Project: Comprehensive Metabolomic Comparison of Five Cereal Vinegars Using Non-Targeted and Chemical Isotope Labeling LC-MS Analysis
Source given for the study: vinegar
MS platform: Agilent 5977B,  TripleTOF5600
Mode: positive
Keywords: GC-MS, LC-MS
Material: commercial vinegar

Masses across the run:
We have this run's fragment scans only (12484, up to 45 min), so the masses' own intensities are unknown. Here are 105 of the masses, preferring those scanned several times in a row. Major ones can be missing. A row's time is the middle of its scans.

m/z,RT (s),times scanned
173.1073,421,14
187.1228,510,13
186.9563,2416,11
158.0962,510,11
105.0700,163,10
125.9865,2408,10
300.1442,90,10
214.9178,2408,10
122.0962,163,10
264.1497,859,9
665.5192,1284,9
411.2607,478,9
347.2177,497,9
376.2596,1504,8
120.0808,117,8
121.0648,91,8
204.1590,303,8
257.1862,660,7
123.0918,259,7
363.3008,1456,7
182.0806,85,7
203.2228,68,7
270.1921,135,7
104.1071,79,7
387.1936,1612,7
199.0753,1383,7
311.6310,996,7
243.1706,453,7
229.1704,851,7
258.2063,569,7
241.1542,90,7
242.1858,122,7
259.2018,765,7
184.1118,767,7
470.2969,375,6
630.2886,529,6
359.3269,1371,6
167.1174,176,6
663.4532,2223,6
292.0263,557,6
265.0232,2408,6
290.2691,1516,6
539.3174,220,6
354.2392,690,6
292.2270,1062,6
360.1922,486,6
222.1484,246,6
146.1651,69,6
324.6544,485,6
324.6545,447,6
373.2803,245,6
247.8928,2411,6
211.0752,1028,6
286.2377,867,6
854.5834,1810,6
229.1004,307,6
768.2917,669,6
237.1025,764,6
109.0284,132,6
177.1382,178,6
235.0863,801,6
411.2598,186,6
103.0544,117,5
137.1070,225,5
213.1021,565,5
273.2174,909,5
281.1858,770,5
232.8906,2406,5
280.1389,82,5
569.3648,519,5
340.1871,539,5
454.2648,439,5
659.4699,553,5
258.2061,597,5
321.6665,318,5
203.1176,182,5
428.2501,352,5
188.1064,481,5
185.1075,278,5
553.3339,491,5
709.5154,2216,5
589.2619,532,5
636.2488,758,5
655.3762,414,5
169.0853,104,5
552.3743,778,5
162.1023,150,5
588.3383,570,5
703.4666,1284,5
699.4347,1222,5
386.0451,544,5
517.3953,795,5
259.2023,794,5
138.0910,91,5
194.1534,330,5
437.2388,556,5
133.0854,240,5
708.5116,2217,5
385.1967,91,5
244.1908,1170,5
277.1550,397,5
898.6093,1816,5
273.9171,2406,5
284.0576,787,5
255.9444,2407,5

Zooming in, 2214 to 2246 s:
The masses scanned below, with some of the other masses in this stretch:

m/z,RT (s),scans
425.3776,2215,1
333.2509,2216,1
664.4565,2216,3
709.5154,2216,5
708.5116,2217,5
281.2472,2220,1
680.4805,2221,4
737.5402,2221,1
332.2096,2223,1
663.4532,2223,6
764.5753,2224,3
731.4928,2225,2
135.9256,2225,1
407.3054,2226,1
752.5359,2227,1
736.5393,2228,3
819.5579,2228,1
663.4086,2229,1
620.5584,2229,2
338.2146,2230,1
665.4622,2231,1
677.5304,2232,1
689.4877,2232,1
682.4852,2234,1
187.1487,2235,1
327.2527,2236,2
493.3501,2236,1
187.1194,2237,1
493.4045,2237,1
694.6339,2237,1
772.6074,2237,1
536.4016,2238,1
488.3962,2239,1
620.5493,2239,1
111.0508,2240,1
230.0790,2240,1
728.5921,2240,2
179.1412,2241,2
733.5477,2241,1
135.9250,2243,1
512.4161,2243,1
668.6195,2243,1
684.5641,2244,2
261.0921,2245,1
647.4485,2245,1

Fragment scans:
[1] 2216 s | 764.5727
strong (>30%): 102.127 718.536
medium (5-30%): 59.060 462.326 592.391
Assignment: Mass differences fit C2H6O to 718.536. By mass alone: 102.127 C6H16N+, 59.060 C2H7N2+. Formula: undetermined. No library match.

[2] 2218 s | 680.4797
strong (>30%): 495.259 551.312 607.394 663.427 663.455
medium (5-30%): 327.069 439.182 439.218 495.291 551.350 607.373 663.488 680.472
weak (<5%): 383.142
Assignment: Likely Tris(2,4-di-tert-butylphenyl)phosphate, CC(C)(C)c1ccc(OP(=O)(Oc2ccc(C(C)(C)C)cc2C(C)(C)C)Oc2ccc(C(C)(C)C)cc2C(C)(C)C)c(C(C)(C)C)c1 (C42H63O4P, [M+NH4]+).

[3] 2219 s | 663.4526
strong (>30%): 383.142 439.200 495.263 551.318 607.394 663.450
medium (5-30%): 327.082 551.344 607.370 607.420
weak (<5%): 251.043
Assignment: Elutes with scan 2, and the two masses fit one molecule, C42H63O4P, as [M+NH4]+ there and [M+H]+ here. So this ion is probably C42H64O4P+.

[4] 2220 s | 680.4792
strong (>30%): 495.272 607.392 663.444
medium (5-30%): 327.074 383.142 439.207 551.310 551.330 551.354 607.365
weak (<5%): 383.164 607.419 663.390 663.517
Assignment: Composition C42H67NO4P+; not identified further.

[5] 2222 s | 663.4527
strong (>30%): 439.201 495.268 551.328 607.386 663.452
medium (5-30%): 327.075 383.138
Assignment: Elutes with scan 2, and the two masses fit one molecule, C42H63O4P, as [M+NH4]+ there and [M+H]+ here. Level 2: Tris(2,4-di-tert-butylphenyl)phosphate | C42H63O4P | [M+H]+ | CC(C)(C)c1ccc(OP(=O)(Oc2ccc(C(C)(C)C)cc2C(C)(C)C)Oc2ccc(C(C)(C)C)cc2C(C)(C)C)c(C(C)(C)C)c1. Class: Organic acids and derivatives > Organic phosphoric acids and derivatives.
Assigned peaks:
  383.138: C22H24O4P+
  439.201: C26H32O4P+
  495.268: C30H40O4P+
  551.328: C34H48O4P+
  663.452: precursor

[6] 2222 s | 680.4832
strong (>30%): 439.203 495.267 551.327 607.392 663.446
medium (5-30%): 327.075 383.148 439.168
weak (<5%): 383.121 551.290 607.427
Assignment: Composition C42H67NO4P+; not identified further.
Assigned peaks:
  439.203: C26H32O4P+
  495.267: C30H40O4P+
  551.327: C34H48O4P+
  607.392: C38H56O4P+ (loss of C4H11N)

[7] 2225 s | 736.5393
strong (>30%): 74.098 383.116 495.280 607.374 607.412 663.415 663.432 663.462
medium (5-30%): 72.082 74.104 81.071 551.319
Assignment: By mass alone: 81.071 C6H9+, 72.082 C4H10N+. Formula: undetermined. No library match.

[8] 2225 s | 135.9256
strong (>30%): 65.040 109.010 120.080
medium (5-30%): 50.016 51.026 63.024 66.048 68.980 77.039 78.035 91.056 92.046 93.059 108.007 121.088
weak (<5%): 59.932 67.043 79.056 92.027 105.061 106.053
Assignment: Formula: undetermined. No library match.

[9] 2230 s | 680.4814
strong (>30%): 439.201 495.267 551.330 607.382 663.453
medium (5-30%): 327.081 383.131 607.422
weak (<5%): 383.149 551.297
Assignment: Likely Tris(2,4-di-tert-butylphenyl)phosphate, CC(C)(C)c1ccc(OP(=O)(Oc2ccc(C(C)(C)C)cc2C(C)(C)C)Oc2ccc(C(C)(C)C)cc2C(C)(C)C)c(C(C)(C)C)c1 (C42H63O4P, [M+NH4]+). Class: Organic phosphoric acids and derivatives.
Ranked candidates for C42H63O4P [M+NH4]+:
  Tris(2,4-di-tert-butylphenyl)phosphate, CC(C)(C)c1ccc(OP(=O)(Oc2ccc(C(C)(C)C)cc2C(C)(C)C)Oc2ccc(C(C)(C)C)cc2C(C)(C)C)c(C(C)(C)C)c1 (82%)
  not listed (18%)
Assigned peaks:
  439.201: C26H32O4P+
  495.267: C30H40O4P+
  551.330: C34H48O4P+
  663.453: C42H64O4P+ (loss of NH3)

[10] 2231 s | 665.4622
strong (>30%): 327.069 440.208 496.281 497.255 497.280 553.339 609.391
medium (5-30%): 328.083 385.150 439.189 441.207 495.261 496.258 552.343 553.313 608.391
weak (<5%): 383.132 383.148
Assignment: Ion formula probably C42H64O4P+. What was isolated is the M+2 isotope of that ion.

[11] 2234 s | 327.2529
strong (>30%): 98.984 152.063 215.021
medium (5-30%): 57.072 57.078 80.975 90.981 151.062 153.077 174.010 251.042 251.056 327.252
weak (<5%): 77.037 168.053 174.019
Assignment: Ion formula probably C19H35O4+. This spectrum alone may not be enough to confirm it. Some main peaks are unassigned, so the spectrum may be mixed.

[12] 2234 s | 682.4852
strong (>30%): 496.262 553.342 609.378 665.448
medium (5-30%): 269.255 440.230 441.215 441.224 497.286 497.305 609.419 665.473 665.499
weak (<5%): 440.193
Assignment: Ion formula probably C42H67NO4P+. What was isolated is the M+2 isotope of that ion.

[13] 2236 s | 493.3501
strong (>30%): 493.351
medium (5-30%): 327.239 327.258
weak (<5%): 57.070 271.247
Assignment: Ion formula probably C27H50NaO6+. A better scan would help confirm this.

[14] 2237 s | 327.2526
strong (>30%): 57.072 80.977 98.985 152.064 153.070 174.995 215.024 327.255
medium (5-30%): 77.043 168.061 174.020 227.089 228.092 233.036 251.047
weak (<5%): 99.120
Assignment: Ion formula probably C19H35O4+. This spectrum alone may not be enough to confirm it.

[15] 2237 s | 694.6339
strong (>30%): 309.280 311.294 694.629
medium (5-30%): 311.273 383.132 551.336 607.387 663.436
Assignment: Likely formula C43H80O5 ([M+NH4]+, ion C43H84NO5+).
Assigned peaks:
  309.280: C20H37O2+
  311.273: C23H35+
  311.294: C20H39O2+
  694.629: precursor

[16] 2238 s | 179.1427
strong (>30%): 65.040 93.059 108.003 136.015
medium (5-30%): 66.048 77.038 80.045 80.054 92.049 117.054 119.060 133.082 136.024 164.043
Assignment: By mass alone: 77.038 C6H5+. Formula: undetermined. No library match.

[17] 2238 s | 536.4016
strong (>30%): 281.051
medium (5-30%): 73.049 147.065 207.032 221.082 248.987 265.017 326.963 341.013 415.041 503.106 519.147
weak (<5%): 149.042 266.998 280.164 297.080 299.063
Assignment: Likely siloxane background ion.

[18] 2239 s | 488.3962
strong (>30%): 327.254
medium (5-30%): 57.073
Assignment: Ion formula probably C27H54NO6+.
Assigned peaks:
  327.254: C19H35O4+

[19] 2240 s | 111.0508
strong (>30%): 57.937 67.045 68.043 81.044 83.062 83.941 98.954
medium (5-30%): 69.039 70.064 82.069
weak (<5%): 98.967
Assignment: Mass differences fit C2H2O to 69.039. Formula: undetermined. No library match.

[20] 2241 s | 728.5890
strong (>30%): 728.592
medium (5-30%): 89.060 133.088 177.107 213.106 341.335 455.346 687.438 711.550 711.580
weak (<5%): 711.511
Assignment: Ion formula probably C38H82NO11+. A better scan would help confirm this.

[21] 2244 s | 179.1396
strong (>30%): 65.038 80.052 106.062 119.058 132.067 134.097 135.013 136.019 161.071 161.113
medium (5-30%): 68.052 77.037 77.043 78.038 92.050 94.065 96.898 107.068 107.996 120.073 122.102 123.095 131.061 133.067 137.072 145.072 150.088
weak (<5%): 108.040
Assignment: Formula: undetermined. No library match.

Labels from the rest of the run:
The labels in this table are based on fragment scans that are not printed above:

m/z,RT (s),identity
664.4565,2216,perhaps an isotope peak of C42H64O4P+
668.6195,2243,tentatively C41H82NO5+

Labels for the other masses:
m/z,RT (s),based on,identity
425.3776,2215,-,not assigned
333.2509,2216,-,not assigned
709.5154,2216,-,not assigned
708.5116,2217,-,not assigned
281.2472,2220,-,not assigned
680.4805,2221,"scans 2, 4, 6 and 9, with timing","probably [M+NH4]+ of the molecule that gives 663.4532 (putatively Tris(2,4-di-tert-butylphenyl)phosphate), usually a lab contaminant"
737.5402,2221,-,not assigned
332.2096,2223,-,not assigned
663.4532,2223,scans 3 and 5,"putatively Tris(2,4-di-tert-butylphenyl)phosphate, C42H63O4P [M+H]+, usually a lab contaminant"
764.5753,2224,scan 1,not assigned
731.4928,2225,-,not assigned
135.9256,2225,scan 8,not assigned
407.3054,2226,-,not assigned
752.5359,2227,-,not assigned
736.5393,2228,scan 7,not assigned
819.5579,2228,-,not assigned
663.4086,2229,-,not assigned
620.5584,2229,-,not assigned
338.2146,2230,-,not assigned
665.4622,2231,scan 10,perhaps an isotope peak of C42H64O4P+
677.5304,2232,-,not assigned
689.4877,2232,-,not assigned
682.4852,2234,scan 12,perhaps an isotope peak of C42H67NO4P+
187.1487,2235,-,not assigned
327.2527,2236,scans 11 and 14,tentatively C19H35O4+ (the spectrum may be mixed)
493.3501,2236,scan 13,tentatively C27H50NaO6+
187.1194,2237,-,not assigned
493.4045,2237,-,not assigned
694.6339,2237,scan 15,probably C43H80O5 [M+NH4]+
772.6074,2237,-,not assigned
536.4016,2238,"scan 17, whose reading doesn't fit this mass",not assigned
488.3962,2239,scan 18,tentatively C27H54NO6+
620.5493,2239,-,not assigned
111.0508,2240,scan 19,not assigned
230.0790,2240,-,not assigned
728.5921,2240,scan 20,tentatively C38H82NO11+
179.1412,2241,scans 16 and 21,not assigned
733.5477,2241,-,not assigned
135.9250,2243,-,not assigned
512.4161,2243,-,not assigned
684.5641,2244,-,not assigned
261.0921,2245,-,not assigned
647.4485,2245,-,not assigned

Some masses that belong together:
- At 2223 s, 2 masses probably come from one molecule, putatively Tris(2,4-di-tert-butylphenyl)phosphate (C42H63O4P), usually a lab contaminant: 663.4532 [M+H]+ and 680.4805 [M+NH4]+.